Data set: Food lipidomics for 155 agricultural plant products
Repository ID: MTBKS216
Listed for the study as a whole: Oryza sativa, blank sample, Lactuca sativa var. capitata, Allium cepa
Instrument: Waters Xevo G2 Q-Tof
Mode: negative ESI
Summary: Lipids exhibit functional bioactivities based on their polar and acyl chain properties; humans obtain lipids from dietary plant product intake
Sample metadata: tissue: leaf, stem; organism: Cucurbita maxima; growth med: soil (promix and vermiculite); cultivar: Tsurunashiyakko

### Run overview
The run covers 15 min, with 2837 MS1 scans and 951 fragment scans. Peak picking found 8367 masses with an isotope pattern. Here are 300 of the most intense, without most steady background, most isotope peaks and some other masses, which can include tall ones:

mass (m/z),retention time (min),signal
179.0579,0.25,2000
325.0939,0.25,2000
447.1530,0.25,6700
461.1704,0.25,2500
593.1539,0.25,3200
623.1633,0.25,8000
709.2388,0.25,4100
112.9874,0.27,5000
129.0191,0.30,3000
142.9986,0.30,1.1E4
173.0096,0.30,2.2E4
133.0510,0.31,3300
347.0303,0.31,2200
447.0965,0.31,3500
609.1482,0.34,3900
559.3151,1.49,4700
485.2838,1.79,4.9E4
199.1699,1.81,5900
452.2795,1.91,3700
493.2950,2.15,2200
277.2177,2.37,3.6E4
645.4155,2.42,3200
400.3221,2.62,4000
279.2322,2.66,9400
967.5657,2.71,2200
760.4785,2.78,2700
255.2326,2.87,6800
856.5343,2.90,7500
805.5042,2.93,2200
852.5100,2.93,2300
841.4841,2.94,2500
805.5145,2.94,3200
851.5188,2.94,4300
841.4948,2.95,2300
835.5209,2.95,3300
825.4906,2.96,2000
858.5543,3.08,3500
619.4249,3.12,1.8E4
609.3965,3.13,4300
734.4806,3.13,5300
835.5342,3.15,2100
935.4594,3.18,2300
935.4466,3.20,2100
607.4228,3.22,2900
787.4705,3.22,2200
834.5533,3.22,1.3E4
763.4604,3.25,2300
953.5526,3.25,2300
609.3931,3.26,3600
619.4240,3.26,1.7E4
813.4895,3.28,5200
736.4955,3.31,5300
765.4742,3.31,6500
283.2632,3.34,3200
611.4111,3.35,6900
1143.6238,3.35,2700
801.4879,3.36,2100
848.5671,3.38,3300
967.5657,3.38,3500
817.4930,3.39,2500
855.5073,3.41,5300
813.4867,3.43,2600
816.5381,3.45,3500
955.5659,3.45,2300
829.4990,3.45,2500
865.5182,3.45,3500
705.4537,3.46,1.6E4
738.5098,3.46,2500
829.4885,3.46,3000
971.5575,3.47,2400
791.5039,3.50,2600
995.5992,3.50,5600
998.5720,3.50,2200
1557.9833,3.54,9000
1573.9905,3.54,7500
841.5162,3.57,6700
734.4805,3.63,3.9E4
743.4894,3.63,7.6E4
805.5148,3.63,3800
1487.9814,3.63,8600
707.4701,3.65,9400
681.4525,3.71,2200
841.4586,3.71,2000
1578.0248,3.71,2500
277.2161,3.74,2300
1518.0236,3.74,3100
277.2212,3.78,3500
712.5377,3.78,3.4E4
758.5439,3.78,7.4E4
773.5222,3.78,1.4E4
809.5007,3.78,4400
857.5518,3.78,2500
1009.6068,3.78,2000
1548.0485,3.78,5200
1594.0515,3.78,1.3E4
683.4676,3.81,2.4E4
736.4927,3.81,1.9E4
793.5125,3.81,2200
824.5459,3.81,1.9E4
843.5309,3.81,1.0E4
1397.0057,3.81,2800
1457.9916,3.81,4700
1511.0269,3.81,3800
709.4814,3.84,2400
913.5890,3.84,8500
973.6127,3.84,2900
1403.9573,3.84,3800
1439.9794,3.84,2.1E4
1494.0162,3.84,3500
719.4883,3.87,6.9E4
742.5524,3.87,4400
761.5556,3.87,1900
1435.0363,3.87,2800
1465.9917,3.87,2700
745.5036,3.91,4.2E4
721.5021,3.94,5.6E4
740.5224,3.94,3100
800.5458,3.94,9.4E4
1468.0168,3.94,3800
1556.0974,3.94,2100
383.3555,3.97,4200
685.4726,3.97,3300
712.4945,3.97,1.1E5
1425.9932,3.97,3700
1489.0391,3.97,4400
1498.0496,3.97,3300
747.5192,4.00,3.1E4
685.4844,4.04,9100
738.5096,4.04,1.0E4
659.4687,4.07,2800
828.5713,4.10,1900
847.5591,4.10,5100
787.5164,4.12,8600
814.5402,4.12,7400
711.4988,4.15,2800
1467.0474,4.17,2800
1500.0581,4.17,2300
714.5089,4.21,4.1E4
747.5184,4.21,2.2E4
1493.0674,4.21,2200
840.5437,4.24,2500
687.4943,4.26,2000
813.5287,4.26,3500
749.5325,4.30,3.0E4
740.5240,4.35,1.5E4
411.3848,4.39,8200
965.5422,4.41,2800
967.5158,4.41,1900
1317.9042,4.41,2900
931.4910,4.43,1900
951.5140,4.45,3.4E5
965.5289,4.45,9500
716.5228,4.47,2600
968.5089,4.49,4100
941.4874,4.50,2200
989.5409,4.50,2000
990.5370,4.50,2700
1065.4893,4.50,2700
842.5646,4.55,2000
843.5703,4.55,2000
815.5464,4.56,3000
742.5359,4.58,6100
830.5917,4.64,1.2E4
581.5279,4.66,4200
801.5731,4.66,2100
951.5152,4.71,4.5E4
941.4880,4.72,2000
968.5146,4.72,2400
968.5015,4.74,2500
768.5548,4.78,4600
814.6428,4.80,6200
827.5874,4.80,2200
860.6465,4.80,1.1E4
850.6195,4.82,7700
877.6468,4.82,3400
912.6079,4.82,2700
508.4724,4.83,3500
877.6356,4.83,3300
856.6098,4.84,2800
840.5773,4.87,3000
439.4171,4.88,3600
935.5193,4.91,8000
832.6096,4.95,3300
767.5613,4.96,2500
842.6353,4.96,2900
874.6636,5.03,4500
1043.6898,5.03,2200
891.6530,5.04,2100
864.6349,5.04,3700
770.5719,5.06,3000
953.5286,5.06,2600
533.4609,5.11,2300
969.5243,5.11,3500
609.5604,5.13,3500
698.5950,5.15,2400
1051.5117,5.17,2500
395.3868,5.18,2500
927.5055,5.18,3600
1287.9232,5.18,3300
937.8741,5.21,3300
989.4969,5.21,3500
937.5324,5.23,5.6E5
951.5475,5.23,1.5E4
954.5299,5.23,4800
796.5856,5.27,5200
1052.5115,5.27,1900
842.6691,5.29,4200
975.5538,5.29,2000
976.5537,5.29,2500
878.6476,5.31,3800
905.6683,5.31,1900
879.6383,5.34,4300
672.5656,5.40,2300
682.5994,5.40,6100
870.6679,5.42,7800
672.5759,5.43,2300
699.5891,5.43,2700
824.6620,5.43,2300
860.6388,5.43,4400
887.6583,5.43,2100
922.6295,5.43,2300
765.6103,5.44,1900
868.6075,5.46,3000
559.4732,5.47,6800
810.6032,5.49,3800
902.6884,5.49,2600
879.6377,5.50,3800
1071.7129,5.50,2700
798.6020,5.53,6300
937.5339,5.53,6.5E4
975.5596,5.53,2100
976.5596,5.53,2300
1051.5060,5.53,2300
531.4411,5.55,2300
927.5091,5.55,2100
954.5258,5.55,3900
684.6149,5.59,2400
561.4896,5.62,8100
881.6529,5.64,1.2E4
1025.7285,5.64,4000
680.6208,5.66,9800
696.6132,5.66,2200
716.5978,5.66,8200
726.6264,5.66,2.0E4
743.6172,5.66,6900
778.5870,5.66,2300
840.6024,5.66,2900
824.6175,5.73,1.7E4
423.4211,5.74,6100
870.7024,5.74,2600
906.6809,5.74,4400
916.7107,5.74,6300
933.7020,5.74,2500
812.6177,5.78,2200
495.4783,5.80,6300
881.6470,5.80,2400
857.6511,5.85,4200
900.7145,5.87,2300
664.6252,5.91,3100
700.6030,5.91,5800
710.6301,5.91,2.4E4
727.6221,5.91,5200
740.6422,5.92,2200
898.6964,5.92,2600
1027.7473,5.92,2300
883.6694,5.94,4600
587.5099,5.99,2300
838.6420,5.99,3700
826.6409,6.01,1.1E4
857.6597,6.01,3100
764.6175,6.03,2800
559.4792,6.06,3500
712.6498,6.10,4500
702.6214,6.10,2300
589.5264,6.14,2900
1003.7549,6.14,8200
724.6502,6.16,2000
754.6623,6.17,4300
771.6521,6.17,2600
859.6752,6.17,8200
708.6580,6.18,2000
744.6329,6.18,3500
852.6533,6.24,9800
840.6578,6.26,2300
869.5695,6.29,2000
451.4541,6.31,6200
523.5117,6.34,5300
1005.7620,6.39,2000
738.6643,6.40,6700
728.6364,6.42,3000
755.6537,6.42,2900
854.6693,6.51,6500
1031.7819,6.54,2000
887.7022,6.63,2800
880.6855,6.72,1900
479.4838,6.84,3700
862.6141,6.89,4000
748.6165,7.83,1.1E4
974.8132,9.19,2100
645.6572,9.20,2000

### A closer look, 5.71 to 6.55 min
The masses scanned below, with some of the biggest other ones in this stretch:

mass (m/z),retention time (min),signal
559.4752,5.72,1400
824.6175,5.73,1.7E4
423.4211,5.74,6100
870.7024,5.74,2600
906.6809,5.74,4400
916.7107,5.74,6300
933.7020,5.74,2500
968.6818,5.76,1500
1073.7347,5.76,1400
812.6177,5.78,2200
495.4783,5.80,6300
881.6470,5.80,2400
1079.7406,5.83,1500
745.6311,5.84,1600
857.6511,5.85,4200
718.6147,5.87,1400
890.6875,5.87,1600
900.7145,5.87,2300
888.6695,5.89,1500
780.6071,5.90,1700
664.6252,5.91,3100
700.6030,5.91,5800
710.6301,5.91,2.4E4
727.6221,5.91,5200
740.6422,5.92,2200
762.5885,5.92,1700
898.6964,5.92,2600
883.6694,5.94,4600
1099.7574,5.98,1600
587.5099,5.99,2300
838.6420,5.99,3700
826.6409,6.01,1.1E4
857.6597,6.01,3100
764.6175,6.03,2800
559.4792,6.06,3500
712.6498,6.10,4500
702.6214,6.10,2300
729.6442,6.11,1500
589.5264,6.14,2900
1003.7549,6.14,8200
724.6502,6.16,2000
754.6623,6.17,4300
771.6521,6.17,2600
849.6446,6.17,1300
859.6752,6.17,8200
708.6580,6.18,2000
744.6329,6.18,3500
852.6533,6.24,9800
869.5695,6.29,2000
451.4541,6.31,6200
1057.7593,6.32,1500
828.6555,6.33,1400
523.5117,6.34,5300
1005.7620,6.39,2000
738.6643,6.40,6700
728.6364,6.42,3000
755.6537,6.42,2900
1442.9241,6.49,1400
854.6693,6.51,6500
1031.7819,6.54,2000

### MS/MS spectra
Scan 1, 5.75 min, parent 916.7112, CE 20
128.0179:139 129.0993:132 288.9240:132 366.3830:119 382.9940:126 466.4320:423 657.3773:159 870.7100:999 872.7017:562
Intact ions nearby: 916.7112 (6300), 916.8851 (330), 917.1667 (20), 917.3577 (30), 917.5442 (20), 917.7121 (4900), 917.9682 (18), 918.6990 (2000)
The ion is C51H98NO12-. (p = 0.99). Likely class: Sphingolipids.
Assigned peaks: 870.7100 C50H96NO10- (loss of CH2O2)

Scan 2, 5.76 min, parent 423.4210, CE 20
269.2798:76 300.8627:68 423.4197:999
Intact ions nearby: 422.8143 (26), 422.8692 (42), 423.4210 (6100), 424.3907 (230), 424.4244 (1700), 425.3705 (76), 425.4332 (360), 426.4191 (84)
The ion is C28H55O2-. This scan alone may not settle the call.

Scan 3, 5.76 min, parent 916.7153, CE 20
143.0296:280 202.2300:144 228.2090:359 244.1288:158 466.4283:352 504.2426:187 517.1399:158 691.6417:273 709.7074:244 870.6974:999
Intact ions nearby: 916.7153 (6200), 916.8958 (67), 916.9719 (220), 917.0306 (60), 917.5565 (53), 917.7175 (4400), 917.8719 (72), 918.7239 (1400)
Best ion formula, uncertain: C51H98NO12-. (p = 0.59).
Assigned peaks: 466.4283 C29H56NO3- | 691.6417 C48H83O2- | 709.7074 C46H93O4- | 870.6974 C50H96NO10- (loss of CH2O2)

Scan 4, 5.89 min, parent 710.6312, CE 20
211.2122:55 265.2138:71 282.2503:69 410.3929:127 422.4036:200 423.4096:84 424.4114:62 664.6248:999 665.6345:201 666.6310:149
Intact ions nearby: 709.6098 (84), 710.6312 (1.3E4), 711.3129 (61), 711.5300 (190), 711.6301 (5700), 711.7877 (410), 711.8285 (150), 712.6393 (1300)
The ion is C43H84NO6-. (p = 0.98). Likely class: Sphingolipids.
Assigned peaks: 422.4036 C27H52NO2- | 664.6248 C42H82NO4- (loss of CH2O2)

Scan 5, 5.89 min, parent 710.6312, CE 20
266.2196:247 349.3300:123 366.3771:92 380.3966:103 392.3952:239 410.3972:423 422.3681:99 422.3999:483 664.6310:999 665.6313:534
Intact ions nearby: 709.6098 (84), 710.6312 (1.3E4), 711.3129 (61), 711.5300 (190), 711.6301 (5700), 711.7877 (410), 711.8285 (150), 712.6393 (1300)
The ion is C43H84NO6-. (p = 1.00).
Assigned peaks: 366.3771 C24H48NO- | 410.3972 C26H52NO2- | 422.3681 C26H48NO3- | 422.3999 C27H52NO2- | 664.6310 C42H82NO4- (loss of CH2O2)

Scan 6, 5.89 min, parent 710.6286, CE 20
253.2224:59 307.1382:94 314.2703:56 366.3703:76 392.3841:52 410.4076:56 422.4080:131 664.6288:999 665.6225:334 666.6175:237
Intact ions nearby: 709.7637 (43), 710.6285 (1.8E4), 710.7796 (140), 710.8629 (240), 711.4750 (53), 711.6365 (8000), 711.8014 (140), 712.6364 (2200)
The ion is C43H84NO6-. (p = 0.92). Likely class: Sphingolipids.
Assigned peaks: 314.2703 C18H36NO3- | 664.6288 C42H82NO4- (loss of CH2O2)

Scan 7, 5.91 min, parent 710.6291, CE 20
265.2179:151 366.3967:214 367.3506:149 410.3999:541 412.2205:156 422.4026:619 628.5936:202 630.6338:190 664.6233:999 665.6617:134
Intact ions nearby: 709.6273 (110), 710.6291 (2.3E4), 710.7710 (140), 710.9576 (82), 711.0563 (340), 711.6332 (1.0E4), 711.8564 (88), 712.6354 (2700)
The ion is C43H84NO6-. (p = 0.96).
Assigned peaks: 265.2179 C17H29O2- | 410.3999 C26H52NO2- | 422.4026 C27H52NO2- | 628.5936 C38H78NO5- (loss of C5H6O) | 664.6233 C42H82NO4- (loss of CH2O2)

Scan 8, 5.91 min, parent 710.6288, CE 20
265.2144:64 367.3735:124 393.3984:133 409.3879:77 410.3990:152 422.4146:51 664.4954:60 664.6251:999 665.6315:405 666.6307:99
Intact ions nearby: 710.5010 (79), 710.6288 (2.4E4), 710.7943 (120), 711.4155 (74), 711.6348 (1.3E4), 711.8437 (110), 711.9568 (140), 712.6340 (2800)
The ion is C43H84NO6-. (p = 1.00). Likely class: Sphingolipids.
Assigned peaks: 410.3990 C26H52NO2- | 664.6251 C42H82NO4- (loss of CH2O2)

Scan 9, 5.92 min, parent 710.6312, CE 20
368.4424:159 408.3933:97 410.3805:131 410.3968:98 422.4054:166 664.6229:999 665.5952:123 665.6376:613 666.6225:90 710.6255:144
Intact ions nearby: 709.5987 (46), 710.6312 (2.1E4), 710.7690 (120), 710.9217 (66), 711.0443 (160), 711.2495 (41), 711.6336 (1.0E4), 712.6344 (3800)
[M+HCOO]- of C42H83NO4. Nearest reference: Cer 42:1;O3; the fit is partial.
Assigned peaks: 410.3968 C26H52NO2- | 664.6229 C42H82NO4- (loss of CH2O2) | 710.6255 precursor

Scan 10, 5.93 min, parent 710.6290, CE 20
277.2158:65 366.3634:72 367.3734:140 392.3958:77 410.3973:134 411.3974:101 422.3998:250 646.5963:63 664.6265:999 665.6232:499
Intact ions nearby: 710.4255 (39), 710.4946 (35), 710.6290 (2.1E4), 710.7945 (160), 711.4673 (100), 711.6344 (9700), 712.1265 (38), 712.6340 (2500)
The ion is C43H84NO6-. (p = 0.99).
Assigned peaks: 277.2158 C18H29O2- | 410.3973 C26H52NO2- | 422.3998 C27H52NO2- | 646.5963 C38H80NO6- (loss of C5H4) | 664.6265 C42H82NO4- (loss of CH2O2)

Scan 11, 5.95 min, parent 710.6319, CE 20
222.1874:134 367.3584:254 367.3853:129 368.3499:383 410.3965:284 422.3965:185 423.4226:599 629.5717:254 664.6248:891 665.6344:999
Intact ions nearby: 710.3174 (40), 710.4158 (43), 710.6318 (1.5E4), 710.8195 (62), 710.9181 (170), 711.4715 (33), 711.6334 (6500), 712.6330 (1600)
The ion is C43H84NO6-. (p = 0.96).
Assigned peaks: 222.1874 C14H24NO- | 367.3584 C24H47O2- | 368.3499 C23H46NO2- | 410.3965 C26H52NO2- | 422.3965 C27H52NO2- | 423.4226 C28H55O2- | 629.5717 C38H77O6- (loss of C5H7N) | 664.6248 C42H82NO4- (loss of CH2O2)

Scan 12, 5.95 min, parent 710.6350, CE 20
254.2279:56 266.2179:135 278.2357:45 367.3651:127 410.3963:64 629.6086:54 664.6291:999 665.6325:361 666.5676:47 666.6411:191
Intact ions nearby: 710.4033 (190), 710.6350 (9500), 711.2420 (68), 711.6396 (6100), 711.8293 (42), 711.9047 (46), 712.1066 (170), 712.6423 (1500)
The ion is C43H84NO6-. (p = 1.00).
Assigned peaks: 278.2357 C14H32NO4- | 629.6086 C39H81O5- (loss of C4H3NO) | 664.6291 C42H82NO4- (loss of CH2O2) | 666.5676 C40H76NO6- (loss of C3H8) | 666.6411 C42H84NO4- (loss of CO2)

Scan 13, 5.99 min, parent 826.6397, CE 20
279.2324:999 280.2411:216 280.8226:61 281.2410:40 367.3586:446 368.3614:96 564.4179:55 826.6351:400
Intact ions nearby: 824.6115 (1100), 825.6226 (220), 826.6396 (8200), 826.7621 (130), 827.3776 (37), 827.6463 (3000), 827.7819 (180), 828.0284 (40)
Likely formula C47H90NO8P ([M-H]-, ion C47H89NO8P-). (p = 0.99).
Assigned peaks: 279.2324 C18H31O2- | 367.3586 C24H47O2- | 564.4179 C33H59NO4P- | 826.6351 precursor

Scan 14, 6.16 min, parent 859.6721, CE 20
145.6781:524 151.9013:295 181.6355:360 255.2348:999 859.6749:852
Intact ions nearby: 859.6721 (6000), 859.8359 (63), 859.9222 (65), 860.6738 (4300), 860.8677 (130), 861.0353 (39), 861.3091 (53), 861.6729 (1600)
Best ion formula, uncertain: C52H91O9-. This scan alone may not settle the call.

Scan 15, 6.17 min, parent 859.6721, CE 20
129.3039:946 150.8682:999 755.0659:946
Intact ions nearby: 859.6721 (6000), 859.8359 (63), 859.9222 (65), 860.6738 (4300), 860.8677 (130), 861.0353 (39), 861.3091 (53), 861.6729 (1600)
Best ion formula, uncertain: C52H91O9-. This scan alone may not settle the call.

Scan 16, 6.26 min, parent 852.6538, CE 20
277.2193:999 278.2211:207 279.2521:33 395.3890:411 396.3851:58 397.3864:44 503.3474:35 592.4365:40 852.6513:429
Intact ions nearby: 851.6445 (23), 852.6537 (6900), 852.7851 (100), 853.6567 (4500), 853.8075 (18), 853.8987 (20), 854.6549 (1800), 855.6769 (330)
Likely formula C49H92NO8P ([M-H]-, ion C49H91NO8P-). (p = 0.97).
Assigned peaks: 277.2193 C18H29O2- | 395.3890 C26H51O2- | 396.3851 C25H50NO2- | 397.3864 C29H49- | 592.4365 C31H63NO7P- | 852.6513 precursor

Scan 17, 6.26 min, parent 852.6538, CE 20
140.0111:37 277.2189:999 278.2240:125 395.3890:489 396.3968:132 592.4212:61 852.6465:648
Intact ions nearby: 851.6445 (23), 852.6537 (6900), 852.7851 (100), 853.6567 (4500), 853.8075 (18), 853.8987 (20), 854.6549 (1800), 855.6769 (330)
The fragments point to phosphatidylethanolamine: PE 18:3_26:0, C49H92NO8P, [M-H]-.
Assigned peaks: 277.2189 C18H29O2- | 395.3890 C26H51O2- | 852.6465 precursor

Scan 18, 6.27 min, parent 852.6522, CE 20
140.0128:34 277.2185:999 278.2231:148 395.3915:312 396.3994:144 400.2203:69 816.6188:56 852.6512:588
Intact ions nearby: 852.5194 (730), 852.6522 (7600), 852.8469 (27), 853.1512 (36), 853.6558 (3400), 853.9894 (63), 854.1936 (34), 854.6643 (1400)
PE 18:3_26:0, C49H92NO8P, [M-H]-; phosphatidylethanolamine by its class-specific fragments.
Assigned peaks: 277.2185 C18H29O2- | 395.3915 C26H51O2- | 852.6512 precursor

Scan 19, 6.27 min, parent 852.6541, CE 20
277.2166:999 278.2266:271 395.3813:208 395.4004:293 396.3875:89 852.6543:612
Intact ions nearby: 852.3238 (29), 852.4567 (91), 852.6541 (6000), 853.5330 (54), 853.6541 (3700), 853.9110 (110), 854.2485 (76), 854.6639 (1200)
Likely formula C49H92NO8P ([M-H]-, ion C49H91NO8P-). (p = 0.97).
Assigned peaks: 277.2166 C18H29O2- | 852.6543 precursor

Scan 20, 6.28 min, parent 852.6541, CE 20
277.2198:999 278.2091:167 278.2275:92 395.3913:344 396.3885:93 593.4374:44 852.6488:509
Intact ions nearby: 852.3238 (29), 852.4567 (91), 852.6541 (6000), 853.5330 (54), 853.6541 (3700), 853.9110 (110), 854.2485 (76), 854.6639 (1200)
Likely formula C49H92NO8P ([M-H]-, ion C49H91NO8P-). (p = 0.96).
Assigned peaks: 277.2198 C18H29O2- | 395.3913 C26H51O2- | 852.6488 precursor

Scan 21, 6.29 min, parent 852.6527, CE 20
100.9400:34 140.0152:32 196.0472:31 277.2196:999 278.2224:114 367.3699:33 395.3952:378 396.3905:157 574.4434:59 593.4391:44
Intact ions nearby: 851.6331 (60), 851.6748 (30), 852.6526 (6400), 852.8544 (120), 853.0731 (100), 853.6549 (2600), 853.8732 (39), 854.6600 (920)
Likely formula C49H92NO8P ([M-H]-, ion C49H91NO8P-). (p = 0.96).
Assigned peaks: 277.2196 C18H29O2-

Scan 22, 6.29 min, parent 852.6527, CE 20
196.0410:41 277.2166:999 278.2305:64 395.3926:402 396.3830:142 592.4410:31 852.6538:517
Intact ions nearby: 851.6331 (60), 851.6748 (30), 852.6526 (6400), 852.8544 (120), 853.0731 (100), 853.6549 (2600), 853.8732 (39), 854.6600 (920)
Likely formula C49H92NO8P ([M-H]-, ion C49H91NO8P-). (p = 0.97).
Assigned peaks: 277.2166 C18H29O2- | 395.3926 C26H51O2- | 396.3830 C25H50NO2- | 852.6538 precursor

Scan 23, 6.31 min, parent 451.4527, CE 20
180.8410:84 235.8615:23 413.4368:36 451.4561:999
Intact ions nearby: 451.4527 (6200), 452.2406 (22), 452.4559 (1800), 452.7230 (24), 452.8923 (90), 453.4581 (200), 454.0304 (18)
The ion is C30H59O2-. This scan alone may not settle the call.

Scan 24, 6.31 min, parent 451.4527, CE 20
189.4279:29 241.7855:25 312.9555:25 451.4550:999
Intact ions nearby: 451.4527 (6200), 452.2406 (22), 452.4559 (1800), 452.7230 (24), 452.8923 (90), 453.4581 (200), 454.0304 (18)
The ion is C30H59O2-. This scan alone may not settle the call.

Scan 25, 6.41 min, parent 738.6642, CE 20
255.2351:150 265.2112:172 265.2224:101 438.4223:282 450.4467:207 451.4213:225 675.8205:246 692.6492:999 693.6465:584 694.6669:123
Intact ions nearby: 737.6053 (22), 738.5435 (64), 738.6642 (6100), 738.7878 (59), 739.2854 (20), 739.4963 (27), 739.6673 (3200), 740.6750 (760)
The ion is C45H88NO6-.

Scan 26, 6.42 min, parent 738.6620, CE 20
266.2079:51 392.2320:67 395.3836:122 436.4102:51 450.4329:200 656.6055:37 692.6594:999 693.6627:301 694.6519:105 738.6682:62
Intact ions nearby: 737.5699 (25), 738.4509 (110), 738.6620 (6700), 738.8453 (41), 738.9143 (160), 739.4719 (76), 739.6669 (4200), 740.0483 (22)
The ion is C45H88NO6-. (p = 0.96). Likely class: Sphingolipids.
Assigned peaks: 450.4329 C29H56NO2- | 692.6594 C44H86NO4- (loss of CH2O2) | 738.6682 precursor

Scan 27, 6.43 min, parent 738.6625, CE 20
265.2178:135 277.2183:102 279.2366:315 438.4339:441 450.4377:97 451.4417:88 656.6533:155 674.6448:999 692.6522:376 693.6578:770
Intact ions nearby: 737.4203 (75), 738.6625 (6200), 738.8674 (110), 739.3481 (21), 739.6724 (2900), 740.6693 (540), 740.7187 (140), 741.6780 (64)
The ion is C45H88NO6-. (p = 0.91).
Assigned peaks: 265.2178 C17H29O2- | 277.2183 C18H29O2- | 438.4339 C28H56NO2- | 656.6533 C41H86NO4- (loss of C4H2O2) | 674.6448 C44H84NO3- (loss of CH2O2 + H2O) | 692.6522 C44H86NO4- (loss of CH2O2)

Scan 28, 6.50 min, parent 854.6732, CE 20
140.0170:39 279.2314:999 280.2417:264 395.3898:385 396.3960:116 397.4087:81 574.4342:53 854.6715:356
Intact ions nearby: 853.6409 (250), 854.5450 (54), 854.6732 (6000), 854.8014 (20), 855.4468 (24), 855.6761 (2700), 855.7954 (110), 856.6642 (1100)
Likely formula C49H94NO8P ([M-H]-, ion C49H93NO8P-). (p = 0.99).
Assigned peaks: 279.2314 C18H31O2- | 395.3898 C26H51O2- | 397.4087 C26H53O2- | 854.6715 precursor

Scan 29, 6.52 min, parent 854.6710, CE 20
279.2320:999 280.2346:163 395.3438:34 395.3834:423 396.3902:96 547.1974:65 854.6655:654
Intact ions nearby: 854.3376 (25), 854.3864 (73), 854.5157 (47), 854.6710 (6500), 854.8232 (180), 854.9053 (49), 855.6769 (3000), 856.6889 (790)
Likely formula C49H94NO8P ([M-H]-, ion C49H93NO8P-). (p = 0.98).
Assigned peaks: 279.2320 C18H31O2- | 854.6655 precursor

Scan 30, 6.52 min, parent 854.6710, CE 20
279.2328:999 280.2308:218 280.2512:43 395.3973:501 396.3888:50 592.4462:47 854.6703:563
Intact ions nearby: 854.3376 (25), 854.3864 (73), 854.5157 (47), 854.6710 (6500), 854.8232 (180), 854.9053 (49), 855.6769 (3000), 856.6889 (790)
Likely formula C49H94NO8P ([M-H]-, ion C49H93NO8P-). (p = 0.96).
Assigned peaks: 279.2328 C18H31O2- | 280.2308 C17H30NO2- | 592.4462 C35H63NO4P- | 854.6703 precursor

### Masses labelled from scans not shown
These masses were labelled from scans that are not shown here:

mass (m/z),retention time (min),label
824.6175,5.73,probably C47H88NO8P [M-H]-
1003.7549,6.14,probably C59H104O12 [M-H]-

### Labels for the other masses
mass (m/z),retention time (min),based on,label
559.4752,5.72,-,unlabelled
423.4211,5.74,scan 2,probably C28H55O2-
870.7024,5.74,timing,probably [M-H]- of the molecule that gives 916.7107 (C50H97NO10)
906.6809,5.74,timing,probably [M+Cl]- of the molecule that gives 916.7107 (C50H97NO10)
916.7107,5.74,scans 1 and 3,"C51H98NO12-, which with 870.7024, 906.6809 and 933.7020 fits [M+HCOO]- of C50H97NO10"
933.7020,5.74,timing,probably [M+NO3]- of the molecule that gives 916.7107 (C50H97NO10)
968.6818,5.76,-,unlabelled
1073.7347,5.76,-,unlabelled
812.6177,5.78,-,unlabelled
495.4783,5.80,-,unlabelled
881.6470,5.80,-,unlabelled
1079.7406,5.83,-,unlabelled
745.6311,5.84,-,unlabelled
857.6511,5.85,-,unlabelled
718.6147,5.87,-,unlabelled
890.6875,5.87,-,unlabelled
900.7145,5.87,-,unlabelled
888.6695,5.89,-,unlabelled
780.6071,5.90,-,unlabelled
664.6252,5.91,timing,probably [M-H]- of the molecule that gives 710.6301 (tentatively Cer 42:1;O3 or an isomer)
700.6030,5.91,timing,probably [M+Cl]- of the molecule that gives 710.6301 (tentatively Cer 42:1;O3 or an isomer)
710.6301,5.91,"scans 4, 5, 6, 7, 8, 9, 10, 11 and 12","tentatively Cer 42:1;O3 or an isomer, C42H83NO4 [M+HCOO]-"
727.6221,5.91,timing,probably [M+NO3]- of the molecule that gives 710.6301 (tentatively Cer 42:1;O3 or an isomer)
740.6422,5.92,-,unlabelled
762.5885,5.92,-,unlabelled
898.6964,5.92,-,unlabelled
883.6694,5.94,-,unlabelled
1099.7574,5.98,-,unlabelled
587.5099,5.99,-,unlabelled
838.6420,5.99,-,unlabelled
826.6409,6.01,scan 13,probably C47H90NO8P [M-H]-
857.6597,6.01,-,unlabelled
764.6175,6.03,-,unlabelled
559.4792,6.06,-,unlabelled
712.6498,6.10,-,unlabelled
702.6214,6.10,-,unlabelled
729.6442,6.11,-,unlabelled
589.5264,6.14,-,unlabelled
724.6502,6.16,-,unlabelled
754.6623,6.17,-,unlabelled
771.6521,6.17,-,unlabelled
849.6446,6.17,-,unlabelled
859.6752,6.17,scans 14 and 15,tentatively C52H91O9-
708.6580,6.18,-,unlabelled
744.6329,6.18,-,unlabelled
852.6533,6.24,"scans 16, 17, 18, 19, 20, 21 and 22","PE 18:3_26:0, C49H92NO8P [M-H]-"
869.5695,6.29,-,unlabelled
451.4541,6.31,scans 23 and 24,probably C30H59O2-
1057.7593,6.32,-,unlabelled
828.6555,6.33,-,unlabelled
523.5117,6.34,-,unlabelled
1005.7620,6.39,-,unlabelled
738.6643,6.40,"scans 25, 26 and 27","probably C45H88NO6-, which with 728.6364 and 755.6537 fits [M+HCOO]- of C44H87NO4"
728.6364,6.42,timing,probably [M+Cl]- of the molecule that gives 738.6643 (C44H87NO4)
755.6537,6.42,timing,probably [M+NO3]- of the molecule that gives 738.6643 (C44H87NO4)
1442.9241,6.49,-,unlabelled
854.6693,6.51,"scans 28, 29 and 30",probably C49H94NO8P [M-H]-
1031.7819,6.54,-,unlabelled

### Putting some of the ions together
- At 5.74 min, 4 masses probably come from one molecule, C50H97NO10: 916.7107 [M+HCOO]-, 870.7024 [M-H]-, 906.6809 [M+Cl]- and 933.7020 [M+NO3]-.
- At 5.91 min, 4 masses probably come from one molecule, tentatively Cer 42:1;O3 or an isomer (C42H83NO4): 710.6301 [M+HCOO]-, 664.6252 [M-H]-, 700.6030 [M+Cl]- and 727.6221 [M+NO3]-.
- At 6.40 min, 3 masses probably come from one molecule, C44H87NO4: 738.6643 [M+HCOO]-, 728.6364 [M+Cl]- and 755.6537 [M+NO3]-.